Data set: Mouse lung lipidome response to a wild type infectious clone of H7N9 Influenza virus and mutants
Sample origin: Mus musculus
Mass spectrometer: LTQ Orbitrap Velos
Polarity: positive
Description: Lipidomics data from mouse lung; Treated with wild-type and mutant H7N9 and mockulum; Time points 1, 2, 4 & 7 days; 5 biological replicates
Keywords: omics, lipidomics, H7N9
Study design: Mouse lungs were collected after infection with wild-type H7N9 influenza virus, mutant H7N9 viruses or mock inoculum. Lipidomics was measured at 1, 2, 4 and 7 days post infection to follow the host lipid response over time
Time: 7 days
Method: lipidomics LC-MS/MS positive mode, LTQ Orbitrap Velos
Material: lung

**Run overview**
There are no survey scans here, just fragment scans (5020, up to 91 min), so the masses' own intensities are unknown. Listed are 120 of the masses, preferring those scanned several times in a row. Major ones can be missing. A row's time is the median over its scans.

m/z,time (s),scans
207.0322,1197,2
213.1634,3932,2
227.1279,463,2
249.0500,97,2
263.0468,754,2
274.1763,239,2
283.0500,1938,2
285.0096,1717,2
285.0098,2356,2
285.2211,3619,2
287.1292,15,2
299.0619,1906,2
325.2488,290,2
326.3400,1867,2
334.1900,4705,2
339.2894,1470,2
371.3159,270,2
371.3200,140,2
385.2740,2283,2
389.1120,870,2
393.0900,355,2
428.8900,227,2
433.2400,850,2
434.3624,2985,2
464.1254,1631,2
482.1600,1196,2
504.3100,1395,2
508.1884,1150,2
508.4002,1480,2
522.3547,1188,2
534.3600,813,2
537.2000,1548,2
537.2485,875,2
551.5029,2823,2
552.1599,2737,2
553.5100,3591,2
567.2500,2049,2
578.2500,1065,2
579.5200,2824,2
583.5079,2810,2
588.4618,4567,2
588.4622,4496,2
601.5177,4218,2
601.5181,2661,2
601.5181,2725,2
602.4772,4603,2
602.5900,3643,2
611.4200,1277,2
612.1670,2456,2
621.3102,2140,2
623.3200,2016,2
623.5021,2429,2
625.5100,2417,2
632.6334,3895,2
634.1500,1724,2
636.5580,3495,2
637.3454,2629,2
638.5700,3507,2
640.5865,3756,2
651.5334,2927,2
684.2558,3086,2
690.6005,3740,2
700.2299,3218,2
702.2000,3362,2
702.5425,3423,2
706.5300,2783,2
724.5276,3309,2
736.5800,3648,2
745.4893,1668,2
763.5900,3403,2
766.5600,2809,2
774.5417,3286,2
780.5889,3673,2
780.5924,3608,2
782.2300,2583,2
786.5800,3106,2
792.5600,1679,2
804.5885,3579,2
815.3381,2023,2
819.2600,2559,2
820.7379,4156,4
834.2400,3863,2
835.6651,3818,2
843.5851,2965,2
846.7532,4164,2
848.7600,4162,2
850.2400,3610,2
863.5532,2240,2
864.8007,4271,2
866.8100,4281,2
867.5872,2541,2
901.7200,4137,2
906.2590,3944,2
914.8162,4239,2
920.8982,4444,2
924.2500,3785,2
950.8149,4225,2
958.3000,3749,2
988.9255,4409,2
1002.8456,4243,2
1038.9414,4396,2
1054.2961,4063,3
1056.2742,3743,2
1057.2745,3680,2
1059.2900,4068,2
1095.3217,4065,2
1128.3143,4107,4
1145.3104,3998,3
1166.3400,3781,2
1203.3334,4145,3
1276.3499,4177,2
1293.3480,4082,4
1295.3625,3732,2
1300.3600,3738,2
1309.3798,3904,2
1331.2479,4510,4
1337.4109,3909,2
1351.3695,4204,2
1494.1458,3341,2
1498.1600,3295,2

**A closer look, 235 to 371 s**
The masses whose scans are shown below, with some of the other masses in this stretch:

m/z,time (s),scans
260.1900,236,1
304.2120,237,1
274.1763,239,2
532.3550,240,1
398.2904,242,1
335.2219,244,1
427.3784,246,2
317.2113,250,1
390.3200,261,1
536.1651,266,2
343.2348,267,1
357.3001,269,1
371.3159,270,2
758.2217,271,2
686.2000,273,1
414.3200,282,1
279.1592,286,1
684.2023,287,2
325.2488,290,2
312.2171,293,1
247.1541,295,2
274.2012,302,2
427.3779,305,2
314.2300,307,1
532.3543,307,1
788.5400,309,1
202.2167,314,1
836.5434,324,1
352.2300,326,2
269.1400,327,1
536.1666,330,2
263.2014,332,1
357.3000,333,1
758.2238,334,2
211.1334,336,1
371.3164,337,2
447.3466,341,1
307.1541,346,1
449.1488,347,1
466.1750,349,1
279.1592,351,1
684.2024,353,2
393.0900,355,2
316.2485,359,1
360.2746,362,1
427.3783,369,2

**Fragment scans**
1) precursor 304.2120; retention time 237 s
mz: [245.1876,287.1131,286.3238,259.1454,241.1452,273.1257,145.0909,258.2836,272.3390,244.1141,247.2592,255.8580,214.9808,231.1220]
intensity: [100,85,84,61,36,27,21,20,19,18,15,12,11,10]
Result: The ion is C15H30NO5+. A better scan would help confirm this. Some main peaks are unassigned, so the spectrum may be mixed.

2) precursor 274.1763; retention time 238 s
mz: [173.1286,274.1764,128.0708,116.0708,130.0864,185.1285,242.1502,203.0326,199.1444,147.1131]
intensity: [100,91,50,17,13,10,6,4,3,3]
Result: Best ion formula, uncertain: C12H24N3O4+. (p = 0.80).
Annotated peaks: 274.1764: C12H24N3O4+ precursor; 242.1502: C11H20N3O3+ (CH4O lost); 185.1285: C9H17N2O2+ (C3H7NO2 lost); 173.1286: C8H17N2O2+; 130.0864: C6H12NO2+; 128.0708: C6H10NO2+; 116.0708: C5H10NO2+

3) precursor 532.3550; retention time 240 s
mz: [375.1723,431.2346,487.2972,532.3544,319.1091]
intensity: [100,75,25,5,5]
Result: Neutral losses: C2H7N to 487.2972. Formula candidates: C31H51NO4P+ 0.22.

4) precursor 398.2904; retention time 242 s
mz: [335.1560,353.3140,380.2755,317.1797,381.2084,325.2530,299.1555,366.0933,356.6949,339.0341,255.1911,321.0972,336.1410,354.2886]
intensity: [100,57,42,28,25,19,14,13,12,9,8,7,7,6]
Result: Best ion formula, uncertain: C22H40NO5+. A better scan would help confirm this. Some main peaks are unassigned, so the spectrum may be mixed.

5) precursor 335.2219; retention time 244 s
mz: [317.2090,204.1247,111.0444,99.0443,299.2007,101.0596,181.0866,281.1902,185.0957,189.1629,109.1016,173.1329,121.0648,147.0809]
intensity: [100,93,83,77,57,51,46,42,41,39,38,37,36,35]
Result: The ion is C20H31O4+. (p = 0.98).
Annotated peaks: 299.2007: C20H27O2+ (2 H2O lost); 281.1902: C20H25O+ (3 H2O lost); 181.0866: C10H13O3+; 173.1329: C13H17+; 147.0809: C10H11O+; 121.0648: C8H9O+; 111.0444: C6H7O2+; 109.1016: C8H13+; 101.0596: C5H9O2+; 99.0443: C5H7O2+
Possible structures (probability): PGI2, CCCCCC(O)C=CC1C(O)CC2OC(=CCCCC(=O)O)CC21 as [M+H-H2O]+: 28%; CC1CCC2(CO)C(CO)=CCCC2C1(C)CCC1=CC(=O)OC1 as [M+H]+: 19%; CC1CCC2(C)C(CC(O)C3OC32C)C1(C)CCC1=CC(=O)OC1 as [M+H]+: 5%; something else: 48%

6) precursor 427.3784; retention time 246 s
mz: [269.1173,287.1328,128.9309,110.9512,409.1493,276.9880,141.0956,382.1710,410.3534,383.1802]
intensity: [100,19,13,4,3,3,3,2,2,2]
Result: The ion is C26H51O4+. A better scan would help confirm this. Some main peaks are unassigned, so the spectrum may be mixed.

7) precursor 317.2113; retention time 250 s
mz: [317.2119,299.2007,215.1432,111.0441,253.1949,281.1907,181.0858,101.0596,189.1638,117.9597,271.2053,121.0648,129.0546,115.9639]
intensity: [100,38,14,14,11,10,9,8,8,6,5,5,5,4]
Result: The ion is C20H29O3+. (p = 1.00).
Annotated peaks: 317.2119: C20H29O3+ precursor; 299.2007: C20H27O2+ (H2O lost); 281.1907: C20H25O+ (2 H2O lost); 271.2053: C19H27O+ (CH2O2 lost); 253.1949: C19H25+ (CH2O2 + H2O lost); 215.1432: C15H19O+; 189.1638: C14H21+; 181.0858: C10H13O3+; 129.0546: C6H9O3+; 121.0648: C8H9O+; 111.0441: C6H7O2+; 101.0596: C5H9O2+

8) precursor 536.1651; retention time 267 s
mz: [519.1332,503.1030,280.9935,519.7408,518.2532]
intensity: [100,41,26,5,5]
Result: Likely siloxane background ion. A better scan would help confirm this. (p = 0.93)

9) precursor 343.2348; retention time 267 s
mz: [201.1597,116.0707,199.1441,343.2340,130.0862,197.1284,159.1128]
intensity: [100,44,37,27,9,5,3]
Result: Small ions: 116.0707 C5H10NO2+. Formula candidates: C16H31N4O4+ 0.10.

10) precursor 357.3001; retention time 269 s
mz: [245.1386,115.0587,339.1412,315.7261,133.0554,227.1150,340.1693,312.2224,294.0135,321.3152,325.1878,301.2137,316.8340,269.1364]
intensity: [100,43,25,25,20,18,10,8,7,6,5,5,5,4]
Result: Best ion formula, uncertain: C21H41O4+. A better scan would help confirm this. Some main peaks are unassigned, so the spectrum may be mixed.

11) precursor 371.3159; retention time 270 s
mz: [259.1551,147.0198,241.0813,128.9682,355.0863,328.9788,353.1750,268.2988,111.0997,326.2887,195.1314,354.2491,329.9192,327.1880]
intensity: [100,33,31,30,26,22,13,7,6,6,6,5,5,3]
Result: The ion is C22H43O4+. A better scan would help confirm this. Some main peaks are unassigned, so the spectrum may be mixed.

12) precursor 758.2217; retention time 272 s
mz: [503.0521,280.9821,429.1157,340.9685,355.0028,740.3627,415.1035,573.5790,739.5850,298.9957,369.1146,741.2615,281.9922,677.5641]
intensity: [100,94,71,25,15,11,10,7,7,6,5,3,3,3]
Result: Likely siloxane background ion. A better scan would help confirm this. (p = 0.93)

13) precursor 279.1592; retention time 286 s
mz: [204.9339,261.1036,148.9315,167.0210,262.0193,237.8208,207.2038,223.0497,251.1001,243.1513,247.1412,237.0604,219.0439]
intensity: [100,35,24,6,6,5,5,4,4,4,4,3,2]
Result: The ion is C16H23O4+. A better scan would help confirm this. Some main peaks are unassigned, so the spectrum may be mixed.

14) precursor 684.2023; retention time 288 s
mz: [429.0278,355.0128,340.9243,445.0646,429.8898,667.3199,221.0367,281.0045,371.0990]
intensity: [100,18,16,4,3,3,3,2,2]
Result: Likely siloxane background ion. A better scan would help confirm this. (p = 0.93)

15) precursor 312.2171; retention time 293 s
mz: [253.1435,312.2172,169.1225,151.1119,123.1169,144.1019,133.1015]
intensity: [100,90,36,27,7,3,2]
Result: The ion is C17H30NO4+. (p = 0.98). Class: Fatty Acyls.
Annotated peaks: 312.2172: C17H30NO4+ precursor; 253.1435: C14H21O4+ (C3H9N lost); 169.1225: C10H17O2+; 151.1119: C10H15O+; 123.1169: C9H15+

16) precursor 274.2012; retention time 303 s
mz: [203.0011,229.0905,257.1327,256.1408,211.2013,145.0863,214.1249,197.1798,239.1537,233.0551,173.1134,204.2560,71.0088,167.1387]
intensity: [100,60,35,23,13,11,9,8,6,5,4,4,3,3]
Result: Best ion formula, uncertain: C14H28NO4+. A better scan would help confirm this. Some main peaks are unassigned, so the spectrum may be mixed.

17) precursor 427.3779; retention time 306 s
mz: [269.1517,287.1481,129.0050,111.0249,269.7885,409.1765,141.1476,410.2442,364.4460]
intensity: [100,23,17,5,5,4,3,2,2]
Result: The ion is C26H51O4+. A better scan would help confirm this. Some main peaks are unassigned, so the spectrum may be mixed.

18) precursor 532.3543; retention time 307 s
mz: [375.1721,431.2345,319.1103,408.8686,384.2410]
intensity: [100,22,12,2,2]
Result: Formula candidates: C31H51NO4P+ 0.20.

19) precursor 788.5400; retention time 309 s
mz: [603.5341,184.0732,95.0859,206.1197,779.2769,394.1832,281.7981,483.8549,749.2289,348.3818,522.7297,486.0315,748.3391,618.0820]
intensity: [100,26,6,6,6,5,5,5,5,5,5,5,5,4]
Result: [M+H]+ of PS 36:2, C42H78NO10P (rule-based lipid annotation). Only the total of carbons and double bonds is known.
Annotated peaks: 603.5341: C39H71O4+; 394.1832: C13H33NO10P+; 95.0859: C7H11+

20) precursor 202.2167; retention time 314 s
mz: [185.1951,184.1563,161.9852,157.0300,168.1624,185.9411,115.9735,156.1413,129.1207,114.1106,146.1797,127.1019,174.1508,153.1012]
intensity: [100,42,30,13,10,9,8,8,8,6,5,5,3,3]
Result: Best ion formula, uncertain: C12H28NO+. Some main peaks are unassigned, so the spectrum may be mixed.

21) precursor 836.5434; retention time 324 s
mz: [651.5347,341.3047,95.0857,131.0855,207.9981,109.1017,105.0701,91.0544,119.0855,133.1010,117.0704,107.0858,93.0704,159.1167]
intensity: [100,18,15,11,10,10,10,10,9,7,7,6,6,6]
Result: [M+H]+ of PS 40:6, C46H78NO10P (rule-based lipid annotation). Only the total of carbons and double bonds is known.
Annotated peaks: 341.3047: C21H41O3+; 159.1167: C12H15+; 133.1010: C10H13+; 131.0855: C10H11+; 119.0855: C9H11+; 117.0704: C9H9+; 109.1017: C8H13+; 107.0858: C8H11+; 105.0701: C8H9+; 95.0857: C7H11+; 93.0704: C7H9+; 91.0544: C7H7+

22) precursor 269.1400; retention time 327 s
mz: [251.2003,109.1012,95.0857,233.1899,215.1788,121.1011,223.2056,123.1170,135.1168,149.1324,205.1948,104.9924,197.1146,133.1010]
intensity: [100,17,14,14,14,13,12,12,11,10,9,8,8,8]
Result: Small ions: 149.1324 C11H17+, 135.1168 C10H15+, 133.1010 C10H13+, 123.1170 C9H15+, 121.1011 C9H13+, 109.1012 C8H13+, 95.0857 C7H11+.

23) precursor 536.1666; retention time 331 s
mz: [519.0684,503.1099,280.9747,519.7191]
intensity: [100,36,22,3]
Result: Likely siloxane background ion. A better scan would help confirm this. (p = 0.93)

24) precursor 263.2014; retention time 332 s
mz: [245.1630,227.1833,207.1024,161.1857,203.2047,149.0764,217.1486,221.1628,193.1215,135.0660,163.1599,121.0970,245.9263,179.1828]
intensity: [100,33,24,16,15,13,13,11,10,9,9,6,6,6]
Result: The ion is C17H27O2+. A better scan would help confirm this. Some main peaks are unassigned, so the spectrum may be mixed.

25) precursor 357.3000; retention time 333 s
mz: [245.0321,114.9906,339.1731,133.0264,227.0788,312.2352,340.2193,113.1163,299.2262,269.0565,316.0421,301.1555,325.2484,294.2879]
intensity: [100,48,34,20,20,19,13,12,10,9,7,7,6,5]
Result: Best ion formula, uncertain: C21H41O4+. A better scan would help confirm this. Some main peaks are unassigned, so the spectrum may be mixed.

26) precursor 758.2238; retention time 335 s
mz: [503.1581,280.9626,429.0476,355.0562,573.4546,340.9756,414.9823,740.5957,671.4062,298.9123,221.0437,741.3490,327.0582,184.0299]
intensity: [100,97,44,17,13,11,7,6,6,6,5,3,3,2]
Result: Likely siloxane background ion. A better scan would help confirm this. (p = 0.93)

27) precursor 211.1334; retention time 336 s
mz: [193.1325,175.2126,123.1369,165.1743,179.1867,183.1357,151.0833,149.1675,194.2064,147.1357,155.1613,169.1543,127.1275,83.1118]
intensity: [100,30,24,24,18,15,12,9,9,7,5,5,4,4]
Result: Best ion formula, uncertain: C12H19O3+. A better scan would help confirm this. Some main peaks are unassigned, so the spectrum may be mixed.

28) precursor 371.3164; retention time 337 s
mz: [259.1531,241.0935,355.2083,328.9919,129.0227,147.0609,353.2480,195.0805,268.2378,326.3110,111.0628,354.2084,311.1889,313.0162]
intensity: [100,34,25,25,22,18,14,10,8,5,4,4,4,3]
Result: The ion is C22H43O4+. A better scan would help confirm this. Some main peaks are unassigned, so the spectrum may be mixed.

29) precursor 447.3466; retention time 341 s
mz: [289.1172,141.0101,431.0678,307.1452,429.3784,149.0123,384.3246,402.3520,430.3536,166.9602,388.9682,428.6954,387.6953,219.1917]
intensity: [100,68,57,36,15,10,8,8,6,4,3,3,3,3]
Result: Best ion formula, uncertain: C28H47O4+. A better scan would help confirm this. Some main peaks are unassigned, so the spectrum may be mixed.

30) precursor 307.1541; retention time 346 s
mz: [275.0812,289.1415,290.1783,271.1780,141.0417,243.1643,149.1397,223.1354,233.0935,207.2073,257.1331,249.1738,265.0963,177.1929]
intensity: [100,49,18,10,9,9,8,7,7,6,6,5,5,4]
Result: Best ion formula, uncertain: C17H23O5+. A better scan would help confirm this. Some main peaks are unassigned, so the spectrum may be mixed.

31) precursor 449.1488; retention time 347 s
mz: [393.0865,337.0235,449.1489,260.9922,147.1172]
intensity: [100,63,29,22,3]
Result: Best ion formula, uncertain: C19H31O8P2+. A better scan would help confirm this. (p = 0.71).
Annotated peaks: 449.1489: C19H31O8P2+ precursor; 393.0865: C15H23O8P2+ (C4H8 lost); 337.0235: C11H15O8P2+; 260.9922: C5H11O8P2+
Possible structures for C19H30O8P2 [M+H]+ (probability): CC(C)(C)c1ccc(OP2(=O)OCC3(COP(=O)(O)OC3)CO2)c(C(C)(C)C)c1: 32%; something else: 68%

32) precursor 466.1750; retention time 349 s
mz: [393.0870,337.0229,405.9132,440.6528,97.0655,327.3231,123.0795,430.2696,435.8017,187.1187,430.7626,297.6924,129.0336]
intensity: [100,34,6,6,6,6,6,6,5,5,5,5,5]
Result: Best ion formula, uncertain: C19H34NO8P2+. This ion alone may not settle the call. (p = 0.62).
Annotated peaks: 393.0870: C15H23O8P2+ (C4H11N lost); 337.0229: C11H15O8P2+; 129.0336: C9H5O+; 97.0655: C6H9O+

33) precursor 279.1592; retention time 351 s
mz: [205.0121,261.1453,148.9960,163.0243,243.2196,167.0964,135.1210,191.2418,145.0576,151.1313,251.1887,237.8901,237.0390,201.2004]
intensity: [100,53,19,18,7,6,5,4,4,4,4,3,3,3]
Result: Best ion formula, uncertain: C16H23O4+. A better scan would help confirm this. Some main peaks are unassigned, so the spectrum may be mixed.

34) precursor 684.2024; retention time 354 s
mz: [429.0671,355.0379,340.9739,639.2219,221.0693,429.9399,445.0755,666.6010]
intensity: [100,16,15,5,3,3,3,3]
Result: Likely siloxane background ion. A better scan would help confirm this. (p = 0.93)

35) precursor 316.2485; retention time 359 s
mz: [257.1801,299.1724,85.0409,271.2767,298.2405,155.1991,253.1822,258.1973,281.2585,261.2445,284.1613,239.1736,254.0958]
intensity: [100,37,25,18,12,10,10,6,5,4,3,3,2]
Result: Best ion formula, uncertain: C17H34NO4+. Some main peaks are unassigned, so the spectrum may be mixed.

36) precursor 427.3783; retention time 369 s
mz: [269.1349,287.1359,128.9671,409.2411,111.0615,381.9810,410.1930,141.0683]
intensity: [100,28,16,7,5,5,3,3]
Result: The ion is C26H51O4+. A better scan would help confirm this. Some main peaks are unassigned, so the spectrum may be mixed.

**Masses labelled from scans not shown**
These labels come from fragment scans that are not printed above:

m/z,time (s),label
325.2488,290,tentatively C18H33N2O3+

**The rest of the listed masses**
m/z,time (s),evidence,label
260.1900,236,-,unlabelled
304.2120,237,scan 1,probably C15H30NO5+ (the spectrum may be mixed)
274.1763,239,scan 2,tentatively C12H24N3O4+
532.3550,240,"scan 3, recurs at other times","unlabelled (perhaps background, or a peak's tail)"
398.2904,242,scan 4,tentatively C22H40NO5+ (the spectrum may be mixed)
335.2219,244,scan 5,C20H31O4+
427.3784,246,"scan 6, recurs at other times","probably C26H51O4+ (the spectrum may be mixed) (perhaps background, or a peak's tail)"
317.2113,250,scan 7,C20H29O3+
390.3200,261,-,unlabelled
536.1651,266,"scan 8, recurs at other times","probably a siloxane background ion (perhaps background, or a peak's tail)"
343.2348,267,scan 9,unlabelled
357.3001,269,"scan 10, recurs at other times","tentatively C21H41O4+ (the spectrum may be mixed) (perhaps background, or a peak's tail)"
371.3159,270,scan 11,probably C22H43O4+ (the spectrum may be mixed)
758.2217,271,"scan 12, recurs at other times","probably a siloxane background ion (perhaps background, or a peak's tail)"
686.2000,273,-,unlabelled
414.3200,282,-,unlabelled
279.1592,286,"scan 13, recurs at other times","probably C16H23O4+ (the spectrum may be mixed) (perhaps background, or a peak's tail)"
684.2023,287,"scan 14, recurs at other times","probably a siloxane background ion (perhaps background, or a peak's tail)"
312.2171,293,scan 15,C17H30NO4+
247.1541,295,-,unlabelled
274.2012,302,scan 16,tentatively C14H28NO4+ (the spectrum may be mixed)
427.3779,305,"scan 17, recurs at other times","probably C26H51O4+ (the spectrum may be mixed) (perhaps background, or a peak's tail)"
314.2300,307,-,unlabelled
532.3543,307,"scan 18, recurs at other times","unlabelled (perhaps background, or a peak's tail)"
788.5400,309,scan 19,"PS 36:2, C42H78NO10P [M+H]+"
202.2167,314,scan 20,tentatively C12H28NO+ (the spectrum may be mixed)
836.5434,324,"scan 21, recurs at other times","PS 40:6, C46H78NO10P [M+H]+ (perhaps background, or a peak's tail)"
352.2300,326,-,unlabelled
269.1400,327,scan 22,unlabelled
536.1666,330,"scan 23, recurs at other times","probably a siloxane background ion (perhaps background, or a peak's tail)"
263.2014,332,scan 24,probably C17H27O2+ (the spectrum may be mixed)
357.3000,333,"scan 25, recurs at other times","tentatively C21H41O4+ (the spectrum may be mixed) (perhaps background, or a peak's tail)"
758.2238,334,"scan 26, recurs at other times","probably a siloxane background ion (perhaps background, or a peak's tail)"
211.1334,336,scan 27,tentatively C12H19O3+ (the spectrum may be mixed)
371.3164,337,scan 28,probably C22H43O4+ (the spectrum may be mixed)
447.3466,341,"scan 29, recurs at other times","tentatively C28H47O4+ (the spectrum may be mixed) (perhaps background, or a peak's tail)"
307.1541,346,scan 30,tentatively C17H23O5+ (the spectrum may be mixed)
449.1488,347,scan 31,tentatively C19H31O8P2+
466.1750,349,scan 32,tentatively C19H34NO8P2+
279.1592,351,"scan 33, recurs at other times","tentatively C16H23O4+ (the spectrum may be mixed) (perhaps background, or a peak's tail)"
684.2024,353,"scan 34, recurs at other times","probably a siloxane background ion (perhaps background, or a peak's tail)"
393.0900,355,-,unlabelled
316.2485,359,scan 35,tentatively C17H34NO4+ (the spectrum may be mixed)
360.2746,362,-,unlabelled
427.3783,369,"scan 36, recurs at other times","probably C26H51O4+ (the spectrum may be mixed) (perhaps background, or a peak's tail)"